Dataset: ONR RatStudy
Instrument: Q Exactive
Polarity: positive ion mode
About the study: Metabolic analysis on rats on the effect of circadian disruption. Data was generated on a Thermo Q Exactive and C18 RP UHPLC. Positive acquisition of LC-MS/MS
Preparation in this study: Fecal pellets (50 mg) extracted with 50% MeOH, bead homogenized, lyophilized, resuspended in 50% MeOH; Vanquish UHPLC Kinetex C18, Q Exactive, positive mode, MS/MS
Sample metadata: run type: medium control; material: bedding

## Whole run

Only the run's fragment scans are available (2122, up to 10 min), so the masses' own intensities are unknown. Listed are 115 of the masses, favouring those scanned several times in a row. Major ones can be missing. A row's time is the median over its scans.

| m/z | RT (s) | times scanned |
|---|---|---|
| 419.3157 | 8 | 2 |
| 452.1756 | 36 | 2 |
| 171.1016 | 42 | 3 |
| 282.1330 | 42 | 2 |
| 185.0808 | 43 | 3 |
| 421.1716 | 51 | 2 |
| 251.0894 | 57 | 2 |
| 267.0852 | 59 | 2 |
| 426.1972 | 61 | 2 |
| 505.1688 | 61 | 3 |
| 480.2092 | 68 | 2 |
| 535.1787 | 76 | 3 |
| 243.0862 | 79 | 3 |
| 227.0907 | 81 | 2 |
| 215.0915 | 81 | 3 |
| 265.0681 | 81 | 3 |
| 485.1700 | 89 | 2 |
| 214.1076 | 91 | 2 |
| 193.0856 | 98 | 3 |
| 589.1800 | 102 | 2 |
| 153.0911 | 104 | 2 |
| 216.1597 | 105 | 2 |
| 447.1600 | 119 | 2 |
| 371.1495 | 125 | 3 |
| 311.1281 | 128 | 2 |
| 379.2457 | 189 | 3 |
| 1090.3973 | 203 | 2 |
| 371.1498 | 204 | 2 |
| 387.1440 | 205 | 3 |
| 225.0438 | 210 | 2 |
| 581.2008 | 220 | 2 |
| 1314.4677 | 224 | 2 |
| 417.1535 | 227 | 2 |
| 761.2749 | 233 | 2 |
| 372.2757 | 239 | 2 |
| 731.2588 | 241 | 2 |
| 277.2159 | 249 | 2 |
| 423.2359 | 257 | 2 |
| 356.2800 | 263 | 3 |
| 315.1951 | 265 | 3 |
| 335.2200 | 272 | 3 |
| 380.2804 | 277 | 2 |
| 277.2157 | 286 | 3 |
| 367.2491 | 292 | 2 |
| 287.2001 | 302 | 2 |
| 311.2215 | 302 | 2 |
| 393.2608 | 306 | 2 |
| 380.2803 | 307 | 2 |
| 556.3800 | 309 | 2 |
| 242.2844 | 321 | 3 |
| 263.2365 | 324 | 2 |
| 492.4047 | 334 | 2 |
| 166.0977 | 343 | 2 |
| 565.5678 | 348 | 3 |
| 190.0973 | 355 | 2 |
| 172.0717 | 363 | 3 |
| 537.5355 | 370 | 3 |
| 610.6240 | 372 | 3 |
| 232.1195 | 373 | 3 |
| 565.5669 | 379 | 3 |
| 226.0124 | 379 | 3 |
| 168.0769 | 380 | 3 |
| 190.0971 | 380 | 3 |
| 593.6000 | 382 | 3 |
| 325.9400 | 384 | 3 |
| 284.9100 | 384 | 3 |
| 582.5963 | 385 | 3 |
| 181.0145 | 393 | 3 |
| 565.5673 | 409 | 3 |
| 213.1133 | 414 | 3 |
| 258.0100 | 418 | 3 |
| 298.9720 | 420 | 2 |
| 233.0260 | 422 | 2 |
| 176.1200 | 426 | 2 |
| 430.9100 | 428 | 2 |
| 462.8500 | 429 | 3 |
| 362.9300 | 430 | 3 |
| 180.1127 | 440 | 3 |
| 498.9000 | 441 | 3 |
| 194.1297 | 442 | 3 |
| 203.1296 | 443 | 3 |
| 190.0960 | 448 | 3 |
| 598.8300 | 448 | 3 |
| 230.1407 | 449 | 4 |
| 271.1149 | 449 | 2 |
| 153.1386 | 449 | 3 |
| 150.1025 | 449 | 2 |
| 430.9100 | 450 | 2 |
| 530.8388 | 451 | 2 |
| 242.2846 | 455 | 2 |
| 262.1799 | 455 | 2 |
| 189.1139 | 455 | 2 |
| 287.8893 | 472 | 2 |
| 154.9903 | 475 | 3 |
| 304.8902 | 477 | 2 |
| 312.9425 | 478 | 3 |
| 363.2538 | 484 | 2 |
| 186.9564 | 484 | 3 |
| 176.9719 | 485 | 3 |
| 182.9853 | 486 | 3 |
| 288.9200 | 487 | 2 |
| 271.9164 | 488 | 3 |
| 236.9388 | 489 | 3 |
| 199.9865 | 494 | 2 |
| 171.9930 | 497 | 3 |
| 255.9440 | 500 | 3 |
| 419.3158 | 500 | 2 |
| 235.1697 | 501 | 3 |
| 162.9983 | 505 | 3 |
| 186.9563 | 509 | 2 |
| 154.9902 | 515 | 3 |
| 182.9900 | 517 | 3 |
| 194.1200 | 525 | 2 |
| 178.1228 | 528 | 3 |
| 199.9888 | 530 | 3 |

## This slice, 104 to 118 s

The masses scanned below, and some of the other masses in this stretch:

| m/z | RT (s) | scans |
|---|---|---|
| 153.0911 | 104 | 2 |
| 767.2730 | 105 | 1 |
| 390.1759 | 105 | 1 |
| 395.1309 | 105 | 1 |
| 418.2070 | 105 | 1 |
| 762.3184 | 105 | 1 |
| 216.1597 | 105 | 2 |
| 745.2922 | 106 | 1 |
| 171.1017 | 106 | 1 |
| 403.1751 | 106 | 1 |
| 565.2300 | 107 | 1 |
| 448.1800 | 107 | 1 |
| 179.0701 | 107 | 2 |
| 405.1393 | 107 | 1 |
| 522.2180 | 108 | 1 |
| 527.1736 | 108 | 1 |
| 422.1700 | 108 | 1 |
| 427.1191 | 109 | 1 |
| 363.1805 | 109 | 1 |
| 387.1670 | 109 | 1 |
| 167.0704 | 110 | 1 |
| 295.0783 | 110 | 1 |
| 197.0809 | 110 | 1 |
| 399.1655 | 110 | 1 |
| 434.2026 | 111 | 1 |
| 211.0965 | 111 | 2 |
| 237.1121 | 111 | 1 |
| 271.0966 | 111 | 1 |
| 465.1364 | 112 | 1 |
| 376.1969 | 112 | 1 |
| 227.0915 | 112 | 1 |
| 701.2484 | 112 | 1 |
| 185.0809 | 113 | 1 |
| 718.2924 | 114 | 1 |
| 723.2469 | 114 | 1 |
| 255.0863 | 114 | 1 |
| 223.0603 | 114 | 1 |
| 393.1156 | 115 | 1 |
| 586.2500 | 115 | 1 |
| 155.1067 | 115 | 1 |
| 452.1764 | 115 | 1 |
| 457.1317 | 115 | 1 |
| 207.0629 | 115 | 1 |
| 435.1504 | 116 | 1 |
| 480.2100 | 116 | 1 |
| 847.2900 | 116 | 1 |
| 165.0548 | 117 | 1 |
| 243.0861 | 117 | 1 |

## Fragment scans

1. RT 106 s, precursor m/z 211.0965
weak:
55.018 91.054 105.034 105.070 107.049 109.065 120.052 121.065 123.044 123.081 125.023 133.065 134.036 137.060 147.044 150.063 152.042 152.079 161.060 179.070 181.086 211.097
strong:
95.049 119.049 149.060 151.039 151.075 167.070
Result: Ion formula C11H15O4+; adduct and structure open. Estimated probability 1.00.
Peaks: 55.018 = C3H3O+ | 91.054 = C7H7+ | 95.049 = C6H7O+ | 105.034 = C7H5O+ | 105.070 = C8H9+ | 107.049 = C7H7O+ | 109.065 = C7H9O+ | 119.049 = C8H7O+ (C3H8O3 lost) | 121.065 = C8H9O+ (C3H6O3 lost) | 123.044 = C7H7O2+ (C4H8O2 lost) | 123.081 = C8H11O+ (C3H4O3 lost) | 125.023 = C6H5O3+ (C5H10O lost) | 133.065 = C9H9O+ (C2H6O3 lost) | 137.060 = C8H9O2+ (C3H6O2 lost) | 147.044 = C9H7O2+ | 149.060 = C9H9O2+ (C2H6O2 lost) | 151.039 = C8H7O3+ (C3H8O lost) | 151.075 = C9H11O2+ (C2H4O2 lost) | 161.060 = C10H9O2+ | 167.070 = C9H11O3+ (C2H4O lost) | 179.070 = C10H11O3+ (CH4O lost) | 181.086 = C10H13O3+ (CH2O lost) | 211.097 = precursor

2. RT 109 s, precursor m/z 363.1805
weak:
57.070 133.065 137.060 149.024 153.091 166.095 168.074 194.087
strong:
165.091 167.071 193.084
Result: Best ion formula, uncertain: C20H27O6+. Much of the strong signal is not assigned to this ion.

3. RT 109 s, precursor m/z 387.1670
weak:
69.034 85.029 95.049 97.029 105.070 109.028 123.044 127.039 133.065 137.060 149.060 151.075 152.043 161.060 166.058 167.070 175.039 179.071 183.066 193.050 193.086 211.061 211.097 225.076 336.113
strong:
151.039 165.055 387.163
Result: By mass alone: 105.070 C8H9+, 85.029 C4H5O2+, 69.034 C4H5O+. Ranked ion formulas (unconfirmed): C18H27O9+, score 0.16; C19H23N4O5+, score 0.15.

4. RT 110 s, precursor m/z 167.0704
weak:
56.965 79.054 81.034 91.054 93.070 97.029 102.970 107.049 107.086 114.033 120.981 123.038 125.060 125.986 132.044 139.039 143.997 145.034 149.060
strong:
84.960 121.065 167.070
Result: Ion formula C9H11O3+; adduct and structure open. Much of the strong signal is not assigned to this ion.

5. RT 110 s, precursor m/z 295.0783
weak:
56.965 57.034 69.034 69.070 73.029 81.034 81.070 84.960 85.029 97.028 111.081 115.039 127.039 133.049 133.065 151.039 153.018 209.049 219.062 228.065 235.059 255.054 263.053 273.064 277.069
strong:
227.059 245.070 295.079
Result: Likely formula C12H16O7 ([M+Na]+, ion C12H16NaO7+).

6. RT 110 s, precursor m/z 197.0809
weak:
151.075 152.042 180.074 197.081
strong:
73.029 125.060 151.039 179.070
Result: [M+H]+ of C10H12O4; best candidate, uncertain: beta-Hydroxypropiovanillone, COc1cc(C(=O)CCO)ccc1O. Estimated probability 0.57. Class: Organooxygen compounds.
Peaks: 73.029 = C3H5O2+ | 125.060 = C7H9O2+ (C3H4O2 lost) | 151.039 = C8H7O3+ (C2H6O lost) | 151.075 = C9H11O2+ (CH2O2 lost) | 179.070 = C10H11O3+ (H2O lost) | 197.081 = precursor
Chance of each structure for C10H12O4 [M+H]+: beta-Hydroxypropiovanillone, COc1cc(C(=O)CCO)ccc1O, p=0.57 | 3-hydroxy-1-(3-hydroxy-4-methoxyphenyl)propan-1-one, COc1ccc(C(=O)CCO)cc1O, p=0.03 | not listed, p=0.40

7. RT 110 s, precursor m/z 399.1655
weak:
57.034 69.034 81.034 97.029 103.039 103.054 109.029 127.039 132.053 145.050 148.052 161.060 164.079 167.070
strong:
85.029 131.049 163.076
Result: Tentatively COc1cc(C=CCO)ccc1OC(CO)COC1OC(CO)C(O)C(O)C1O or a related isomer (C19H28O10, [M+H-H2O]+). Estimated probability 0.50.
Peaks: 57.034 = C3H5O+ | 69.034 = C4H5O+ | 85.029 = C4H5O2+ | 97.029 = C5H5O2+ | 103.039 = C4H7O3+ | 103.054 = C8H7+ | 109.029 = C6H5O2+ | 127.039 = C6H7O3+ | 131.049 = C9H7O+ | 145.050 = C6H9O4+ | 148.052 = C9H8O2+• | 161.060 = C10H9O2+ | 163.076 = C10H11O2+ | 167.070 = C9H11O3+
Chance of each structure for C19H28O10 [M+H-H2O]+: COc1cc(C=CCO)ccc1OC(CO)COC1OC(CO)C(O)C(O)C1O, p=0.14 | COc1cc(C=CCOC(CO)COC2OC(CO)C(O)C(O)C2O)ccc1O, p=0.04 | not listed, p=0.82

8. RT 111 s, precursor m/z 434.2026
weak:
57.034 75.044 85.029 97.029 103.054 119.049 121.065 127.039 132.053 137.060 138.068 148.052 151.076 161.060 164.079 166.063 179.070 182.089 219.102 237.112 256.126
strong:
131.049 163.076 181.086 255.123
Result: Appears at about the same time as scan 7, and the two masses fit one molecule, C19H28O10, as [M+H-H2O]+ there and [M+NH4]+ here. Tentatively COc1cc(C=CCO)ccc1OC(CO)COC1OC(CO)C(O)C(O)C1O or a related isomer (C19H28O10, [M+NH4]+). Estimated probability 0.52.
Peaks: 57.034 = C3H5O+ | 75.044 = C3H7O2+ | 85.029 = C4H5O2+ | 103.054 = C8H7+ | 119.049 = C8H7O+ | 121.065 = C8H9O+ | 131.049 = C9H7O+ | 137.060 = C8H9O2+ | 151.076 = C9H11O2+ | 161.060 = C10H9O2+ | 163.076 = C10H11O2+ | 166.063 = C9H10O3+• | 179.070 = C10H11O3+ | 181.086 = C10H13O3+ | 219.102 = C13H15O3+ | 237.112 = C13H17O4+ | 255.123 = C13H19O5+
Chance of each structure for C19H28O10 [M+NH4]+: COc1cc(C=CCO)ccc1OC(CO)COC1OC(CO)C(O)C(O)C1O, p=0.28 | COc1cc(C=CCOC(CO)COC2OC(CO)C(O)C(O)C2O)ccc1O, p=0.13 | not listed, p=0.59

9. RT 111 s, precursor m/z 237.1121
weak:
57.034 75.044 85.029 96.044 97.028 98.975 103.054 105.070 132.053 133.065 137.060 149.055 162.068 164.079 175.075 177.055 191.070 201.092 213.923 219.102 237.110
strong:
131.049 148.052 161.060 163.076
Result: Ion formula C13H17O4+; adduct and structure open. Estimated probability 1.00.
Peaks: 57.034 = C3H5O+ | 75.044 = C3H7O2+ | 103.054 = C8H7+ | 105.070 = C8H9+ | 131.049 = C9H7O+ | 133.065 = C9H9O+ | 148.052 = C9H8O2+• | 161.060 = C10H9O2+ (C3H8O2 lost) | 162.068 = C10H10O2+• | 163.076 = C10H11O2+ (C3H6O2 lost) | 175.075 = C11H11O2+ (C2H6O2 lost) | 177.055 = C10H9O3+ (C3H8O lost) | 219.102 = C13H15O3+ (H2O lost) | 237.110 = precursor

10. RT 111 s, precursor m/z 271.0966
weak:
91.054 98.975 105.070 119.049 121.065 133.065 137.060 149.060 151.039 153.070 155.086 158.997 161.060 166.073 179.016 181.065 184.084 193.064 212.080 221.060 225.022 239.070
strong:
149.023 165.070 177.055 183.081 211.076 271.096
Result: Ion formula C16H15O4+; adduct and structure open. Estimated probability 0.98.
Peaks: 91.054 = C7H7+ | 105.070 = C8H9+ | 119.049 = C8H7O+ | 121.065 = C8H9O+ | 133.065 = C9H9O+ | 137.060 = C8H9O2+ | 149.023 = C8H5O3+ | 149.060 = C9H9O2+ | 151.039 = C8H7O3+ | 153.070 = C12H9+ | 155.086 = C12H11+ | 161.060 = C10H9O2+ | 165.070 = C13H9+ | 177.055 = C10H9O3+ (C6H6O lost) | 181.065 = C13H9O+ (C3H6O3 lost) | 183.081 = C13H11O+ (C3H4O3 lost) | 193.064 = C14H9O+ (C2H6O3 lost) | 211.076 = C14H11O2+ (C2H4O2 lost) | 221.060 = C15H9O2+ | 239.070 = C15H11O3+ (CH4O lost) | 271.096 = precursor

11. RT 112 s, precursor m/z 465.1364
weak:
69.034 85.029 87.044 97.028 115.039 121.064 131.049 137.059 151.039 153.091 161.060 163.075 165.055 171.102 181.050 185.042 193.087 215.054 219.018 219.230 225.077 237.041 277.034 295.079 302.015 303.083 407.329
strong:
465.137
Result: Best ion formula, uncertain: C20H26NaO11+. Estimated probability 0.59.
Peaks: 69.034 = C4H5O+ | 85.029 = C4H5O2+ | 87.044 = C4H7O2+ | 97.028 = C5H5O2+ | 115.039 = C5H7O3+ | 121.064 = C8H9O+ | 131.049 = C9H7O+ | 137.059 = C8H9O2+ | 151.039 = C8H7O3+ | 153.091 = C9H13O2+ | 161.060 = C10H9O2+ | 163.075 = C10H11O2+ | 165.055 = C9H9O3+ | 171.102 = C9H15O3+ | 181.050 = C9H9O4+ | 185.042 = C6H10NaO5+ | 193.087 = C11H13O3+ | 215.054 = C7H12NaO6+ | 225.077 = C11H13O5+ | 295.079 = C12H16NaO7+ | 303.083 = C14H16NaO6+ | 465.137 = precursor

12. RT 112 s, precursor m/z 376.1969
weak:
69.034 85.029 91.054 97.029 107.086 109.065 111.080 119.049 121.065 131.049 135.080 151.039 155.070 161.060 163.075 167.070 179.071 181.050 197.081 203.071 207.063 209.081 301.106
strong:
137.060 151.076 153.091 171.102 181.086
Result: Ranked ion formulas (unconfirmed): C17H30NO8+, score 0.79. If right, neutral C17H26O8, [M+NH4]+. Under C17H30NO8+: fragment formulas: 197.081 C10H13O4+, 181.086 C10H13O3+, 181.050 C9H9O4+, 179.071 C10H11O3+, 171.102 C9H15O3+, 167.070 C9H11O3+, 163.075 C10H11O2+, 155.070 C8H11O3+, 153.091 C9H13O2+, 151.076 C9H11O2+, 151.039 C8H7O3+, 137.060 C8H9O2+, 131.049 C9H7O+, 121.065 C8H9O+, 119.049 C8H7O+, 111.080 C7H11O+, 109.065 C7H9O+, 107.086 C8H11+, 97.029 C5H5O2+, 91.054 C7H7+, 85.029 C4H5O2+, 69.034 C4H5O+.

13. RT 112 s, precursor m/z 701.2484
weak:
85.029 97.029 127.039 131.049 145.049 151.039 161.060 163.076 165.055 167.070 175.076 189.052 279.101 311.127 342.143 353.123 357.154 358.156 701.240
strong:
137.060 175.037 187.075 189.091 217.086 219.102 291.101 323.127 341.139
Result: By mass alone: 85.029 C4H5O2+. Ranked ion formulas (unconfirmed): C26H46NaO20+, score 0.38.

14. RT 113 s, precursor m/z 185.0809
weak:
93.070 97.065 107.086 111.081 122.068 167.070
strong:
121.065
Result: Likely formula C9H12O4 ([M+H]+, ion C9H13O4+). Estimated probability 0.86.
Peaks: 93.070 = C7H9+ (C2H4O4 lost) | 111.081 = C7H11O+ (C2H2O3 lost) | 121.065 = C8H9O+ (CH2O2 + H2O lost) | 167.070 = C9H11O3+ (H2O lost)

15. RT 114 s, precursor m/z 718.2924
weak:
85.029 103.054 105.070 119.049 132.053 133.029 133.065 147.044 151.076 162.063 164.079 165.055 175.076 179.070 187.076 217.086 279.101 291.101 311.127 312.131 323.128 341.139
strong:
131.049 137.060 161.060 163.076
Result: Likely formula C32H44O17 ([M+NH4]+, ion C32H48NO17+). Estimated probability 0.99.
Peaks: 85.029 = C4H5O2+ | 103.054 = C8H7+ | 105.070 = C8H9+ | 119.049 = C8H7O+ | 131.049 = C9H7O+ | 133.029 = C8H5O2+ | 133.065 = C9H9O+ | 137.060 = C8H9O2+ | 147.044 = C9H7O2+ | 151.076 = C9H11O2+ | 161.060 = C10H9O2+ | 163.076 = C10H11O2+ | 165.055 = C9H9O3+ | 175.076 = C11H11O2+ | 179.070 = C10H11O3+ | 187.076 = C12H11O2+ | 217.086 = C13H13O3+ | 279.101 = C18H15O3+ | 311.127 = C19H19O4+ | 323.128 = C20H19O4+ | 341.139 = C20H21O5+
Chance of each structure for C32H44O17 [M+NH4]+: COc1cc(C=CCOC2OC(CO)C(O)C(O)C2O)ccc1OC(CO)C(O)c1ccc(OC2OC(CO)C(O)C(O)C2O)c(OC)c1, p=0.14 | COc1cc(C=CCO)ccc1OC(CO)C(OC1OC(CO)C(O)C(O)C1O)c1ccc(OC2OC(CO)C(O)C(O)C2O)c(OC)c1 (in silico), p=0.03 | not listed, p=0.83

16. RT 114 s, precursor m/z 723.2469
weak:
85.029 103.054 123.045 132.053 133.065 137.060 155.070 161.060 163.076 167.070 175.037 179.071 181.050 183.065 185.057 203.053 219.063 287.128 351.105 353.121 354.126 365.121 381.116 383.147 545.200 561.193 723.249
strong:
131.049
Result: Comes out with scan 15, and together they fit one molecule, C32H44O17, as [M+NH4]+ there and [M+Na]+ here. So this ion is probably C32H44NaO17+.
Peaks: 103.054 = C8H7+ | 123.045 = C7H7O2+ | 131.049 = C9H7O+ | 133.065 = C9H9O+ | 155.070 = C8H11O3+ | 161.060 = C10H9O2+ | 163.076 = C10H11O2+ | 167.070 = C9H11O3+ | 175.037 = C8H8NaO3+ | 183.065 = C9H11O4+ | 185.057 = C10H10NaO2+ | 219.063 = C10H12NaO4+ | 351.105 = C15H20NaO8+ | 353.121 = C15H22NaO8+ | 365.121 = C16H22NaO8+ | 381.116 = C16H22NaO9+ | 383.147 = C20H24NaO6+ | 561.193 = C26H34NaO12+ | 723.249 = precursor

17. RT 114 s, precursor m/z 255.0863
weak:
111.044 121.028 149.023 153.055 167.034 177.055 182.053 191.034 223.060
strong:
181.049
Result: Likely formula C12H14O6 ([M+H]+, ion C12H15O6+). Estimated probability 0.89.
Peaks: 111.044 = C6H7O2+ | 121.028 = C7H5O2+ | 149.023 = C8H5O3+ | 153.055 = C8H9O3+ | 181.049 = C9H9O4+ (C3H6O2 lost)

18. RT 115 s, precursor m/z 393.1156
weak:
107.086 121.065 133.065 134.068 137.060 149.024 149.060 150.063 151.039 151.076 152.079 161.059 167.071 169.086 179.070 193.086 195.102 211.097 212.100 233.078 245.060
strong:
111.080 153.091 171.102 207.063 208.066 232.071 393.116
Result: Best ion formula, uncertain: C17H22NaO9+. Estimated probability 0.59.
Peaks: 107.086 = C8H11+ | 111.080 = C7H11O+ | 121.065 = C8H9O+ | 133.065 = C9H9O+ | 137.060 = C8H9O2+ | 149.024 = C8H5O3+ | 149.060 = C9H9O2+ | 151.039 = C8H7O3+ | 151.076 = C9H11O2+ | 153.091 = C9H13O2+ | 161.059 = C10H9O2+ | 167.071 = C9H11O3+ | 169.086 = C9H13O3+ | 171.102 = C9H15O3+ | 179.070 = C10H11O3+ | 193.086 = C11H13O3+ | 195.102 = C11H15O3+ | 207.063 = C9H12NaO4+ | 211.097 = C11H15O4+ | 232.071 = C11H13NaO4+• | 233.078 = C11H14NaO4+ | 393.116 = precursor

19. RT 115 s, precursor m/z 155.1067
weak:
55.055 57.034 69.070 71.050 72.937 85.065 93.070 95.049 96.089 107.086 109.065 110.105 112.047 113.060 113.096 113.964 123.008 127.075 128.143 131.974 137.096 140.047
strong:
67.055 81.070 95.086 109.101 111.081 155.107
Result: Likely formula C9H14O2 ([M+H]+, ion C9H15O2+). Estimated probability 0.80.
Peaks: 55.055 = C4H7+ | 57.034 = C3H5O+ (C6H10O lost) | 67.055 = C5H7+ (C4H8O2 lost) | 69.070 = C5H9+ (C4H6O2 lost) | 71.050 = C4H7O+ (C5H8O lost) | 81.070 = C6H9+ (C3H6O2 lost) | 85.065 = C5H9O+ (C4H6O lost) | 93.070 = C7H9+ (C2H6O2 lost) | 95.049 = C6H7O+ (C3H8O lost) | 95.086 = C7H11+ (C2H4O2 lost) | 107.086 = C8H11+ (CH4O2 lost) | 109.065 = C7H9O+ (C2H6O lost) | 109.101 = C8H13+ (CH2O2 lost) | 111.081 = C7H11O+ (C2H4O lost) | 113.060 = C6H9O2+ (C3H6 lost) | 113.096 = C7H13O+ (C2H2O lost) | 127.075 = C7H11O2+ (C2H4 lost) | 137.096 = C9H13O+ (H2O lost) | 155.107 = precursor
Chance of each structure for C9H14O2 [M+H]+: 5-pent-1-enyloxolan-2-one, CCCC=CC1CCC(=O)O1, p=0.10 | not listed, p=0.90

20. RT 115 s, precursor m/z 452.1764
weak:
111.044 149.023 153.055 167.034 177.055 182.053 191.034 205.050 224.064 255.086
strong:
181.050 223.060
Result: Likely formula C18H26O12 ([M+NH4]+, ion C18H30NO12+). Estimated probability 1.00. Class: Prenol lipids.
Peaks: 111.044 = C6H7O2+ | 149.023 = C8H5O3+ | 153.055 = C8H9O3+ | 177.055 = C10H9O3+ | 181.050 = C9H9O4+ | 191.034 = C10H7O4+ | 205.050 = C11H9O4+ | 223.060 = C11H11O5+ | 255.086 = C12H15O6+
Chance of each structure for C18H26O12 [M+NH4]+: COC(=O)CC1C(C(=O)OC)=COC(OC2OC(CO)C(O)C(O)C2O)C1=CCO, p=0.35 | not listed, p=0.65

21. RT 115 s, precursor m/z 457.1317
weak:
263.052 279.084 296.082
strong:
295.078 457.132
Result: Appears at about the same time as scan 20, and the two masses fit one molecule, C18H26O12, as [M+NH4]+ there and [M+Na]+ here. The ion is then C18H26NaO12+.
Peaks: 263.052 = C11H12NaO6+ | 279.084 = C12H16NaO6+ | 295.078 = C12H16NaO7+ | 457.132 = precursor
Chance of each structure for C18H26O12 [M+Na]+: COC(=O)CC1C(C(=O)OC)=COC(OC2OC(CO)C(O)C(O)C2O)C1=CCO, p=0.40 | not listed, p=0.60

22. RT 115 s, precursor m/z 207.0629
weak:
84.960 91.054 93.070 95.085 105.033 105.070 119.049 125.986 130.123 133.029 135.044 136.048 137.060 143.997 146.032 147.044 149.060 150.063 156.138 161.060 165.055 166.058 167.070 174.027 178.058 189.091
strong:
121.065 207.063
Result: Comes out with scan 14, and together they fit one molecule, C9H12O4, as [M+H]+ there and [M+Na]+ here. That would make the ion C9H12NaO4+.
Peaks: 93.070 = C7H9+ | 105.033 = C7H5O+ | 121.065 = C8H9O+ (CH3NaO3 lost) | 135.044 = C8H7O2+ | 137.060 = C8H9O2+ (CH3NaO2 lost) | 147.044 = C9H7O2+ | 149.060 = C9H9O2+ | 165.055 = C9H9O3+ | 167.070 = C9H11O3+ (HNaO lost) | 207.063 = precursor

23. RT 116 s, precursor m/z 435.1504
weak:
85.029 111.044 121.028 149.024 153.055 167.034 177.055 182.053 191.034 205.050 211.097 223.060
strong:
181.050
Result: Comes out with scan 20, and together they fit one molecule, C18H26O12, as [M+NH4]+ there and [M+H]+ here. That would make the ion C18H27O12+.
Peaks: 111.044 = C6H7O2+ | 149.024 = C8H5O3+ | 153.055 = C8H9O3+ | 167.034 = C8H7O4+ | 177.055 = C10H9O3+ | 181.050 = C9H9O4+ | 191.034 = C10H7O4+ | 205.050 = C11H9O4+ | 223.060 = C11H11O5+
Chance of each structure for C18H26O12 [M+H]+: COC(=O)CC1C(C(=O)OC)=COC(OC2OC(CO)C(O)C(O)C2O)C1=CCO, p=0.24 | not listed, p=0.76

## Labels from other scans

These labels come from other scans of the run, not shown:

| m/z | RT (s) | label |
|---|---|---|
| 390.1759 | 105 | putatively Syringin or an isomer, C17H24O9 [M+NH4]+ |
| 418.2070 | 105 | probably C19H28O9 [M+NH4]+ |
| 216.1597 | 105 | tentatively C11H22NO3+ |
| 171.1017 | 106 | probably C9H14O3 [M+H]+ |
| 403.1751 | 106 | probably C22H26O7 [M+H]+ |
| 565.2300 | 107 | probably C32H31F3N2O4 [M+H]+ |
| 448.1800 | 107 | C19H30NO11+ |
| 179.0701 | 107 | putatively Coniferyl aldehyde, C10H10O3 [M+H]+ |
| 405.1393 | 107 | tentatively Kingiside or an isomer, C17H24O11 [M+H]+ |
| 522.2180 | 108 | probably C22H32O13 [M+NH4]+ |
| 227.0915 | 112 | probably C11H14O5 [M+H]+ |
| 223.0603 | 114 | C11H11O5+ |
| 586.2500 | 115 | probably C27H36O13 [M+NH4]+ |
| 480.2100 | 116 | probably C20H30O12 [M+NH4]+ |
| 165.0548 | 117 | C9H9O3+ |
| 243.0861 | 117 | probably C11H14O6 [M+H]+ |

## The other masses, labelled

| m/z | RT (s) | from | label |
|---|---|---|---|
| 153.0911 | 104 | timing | probably [M+H-H2O]+ of the molecule that gives 171.1017 (C9H14O3) |
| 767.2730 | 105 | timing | probably [2M+Na]+ of the molecule that gives 390.1759 (putatively Syringin or an isomer) |
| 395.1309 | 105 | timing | probably [M+Na]+ of the molecule that gives 390.1759 (putatively Syringin or an isomer) |
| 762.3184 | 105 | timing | probably [2M+NH4]+ of the molecule that gives 390.1759 (putatively Syringin or an isomer) |
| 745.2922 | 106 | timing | probably [2M+H]+ of the molecule that gives 390.1759 (putatively Syringin or an isomer) |
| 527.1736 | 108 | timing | probably [M+Na]+ of the molecule that gives 522.2180 (C22H32O13) |
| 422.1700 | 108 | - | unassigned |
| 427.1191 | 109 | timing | probably [M+Na]+ of the molecule that gives 405.1393 (tentatively Kingiside or an isomer) |
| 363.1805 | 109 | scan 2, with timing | tentatively C20H27O6+ (the spectrum may be mixed), though it may just be [2M+Na]+ of the molecule that gives 171.1017 (C9H14O3) |
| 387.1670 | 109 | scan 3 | unassigned |
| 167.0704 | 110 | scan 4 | probably C9H11O3+ (the spectrum may be mixed) |
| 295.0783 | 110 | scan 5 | probably C12H16O7 [M+Na]+ |
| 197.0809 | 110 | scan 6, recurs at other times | tentatively beta-Hydroxypropiovanillone, C10H12O4 [M+H]+ (perhaps background, or a peak's tail) |
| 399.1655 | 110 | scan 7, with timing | probably [M+H-H2O]+ of the molecule that gives 434.2026 (tentatively COc1cc(C=CCO)ccc1OC(CO)COC1OC(CO)C(O)C(O)C1O or an isomer) |
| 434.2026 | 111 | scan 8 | tentatively COc1cc(C=CCO)ccc1OC(CO)COC1OC(CO)C(O)C(O)C1O or an isomer, C19H28O10 [M+NH4]+ |
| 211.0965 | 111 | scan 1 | C11H15O4+ |
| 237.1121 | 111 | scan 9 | C13H17O4+ |
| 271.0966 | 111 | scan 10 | C16H15O4+ |
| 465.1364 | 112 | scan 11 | tentatively C20H26NaO11+ |
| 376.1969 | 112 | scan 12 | unassigned |
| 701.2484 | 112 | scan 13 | unassigned |
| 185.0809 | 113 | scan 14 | probably C9H12O4 [M+H]+ |
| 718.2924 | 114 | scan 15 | probably C32H44O17 [M+NH4]+ |
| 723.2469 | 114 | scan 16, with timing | probably [M+Na]+ of the molecule that gives 718.2924 (C32H44O17) |
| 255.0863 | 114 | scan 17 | probably C12H14O6 [M+H]+ |
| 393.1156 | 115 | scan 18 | tentatively C17H22NaO9+ |
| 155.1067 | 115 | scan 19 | probably C9H14O2 [M+H]+ |
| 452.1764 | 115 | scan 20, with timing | probably [M+NH4]+ of the molecule that gives 435.1504 (C18H26O12) |
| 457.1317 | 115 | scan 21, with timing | probably [M+Na]+ of the molecule that gives 435.1504 (C18H26O12) |
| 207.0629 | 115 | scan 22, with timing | probably [M+Na]+ of the molecule that gives 185.0809 (C9H12O4) |
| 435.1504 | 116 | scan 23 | probably C18H26O12 [M+H]+ |
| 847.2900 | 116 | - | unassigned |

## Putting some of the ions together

- At 105 s, 5 masses probably come from one molecule, putatively Syringin or an isomer (C17H24O9): 390.1759 [M+NH4]+, 395.1309 [M+Na]+, 745.2922 [2M+H]+, 767.2730 [2M+Na]+ and 762.3184 [2M+NH4]+.
- At 106 s, 2 masses probably come from one molecule, C9H14O3: 171.1017 [M+H]+ and 153.0911 [M+H-H2O]+.
- At 107 s, 2 masses probably come from one molecule, tentatively Kingiside or an isomer (C17H24O11): 405.1393 [M+H]+ and 427.1191 [M+Na]+.
- At 108 s, 2 masses probably come from one molecule, C22H32O13: 522.2180 [M+NH4]+ and 527.1736 [M+Na]+.
- At 111 s, 2 masses probably come from one molecule, tentatively COc1cc(C=CCO)ccc1OC(CO)COC1OC(CO)C(O)C(O)C1O or an isomer (C19H28O10): 434.2026 [M+NH4]+ and 399.1655 [M+H-H2O]+.
- At 113 s, 2 masses probably come from one molecule, C9H12O4: 185.0809 [M+H]+ and 207.0629 [M+Na]+.
- At 114 s, 2 masses probably come from one molecule, C32H44O17: 718.2924 [M+NH4]+ and 723.2469 [M+Na]+.
- At 116 s, 3 masses probably come from one molecule, C18H26O12: 435.1504 [M+H]+, 457.1317 [M+Na]+ and 452.1764 [M+NH4]+.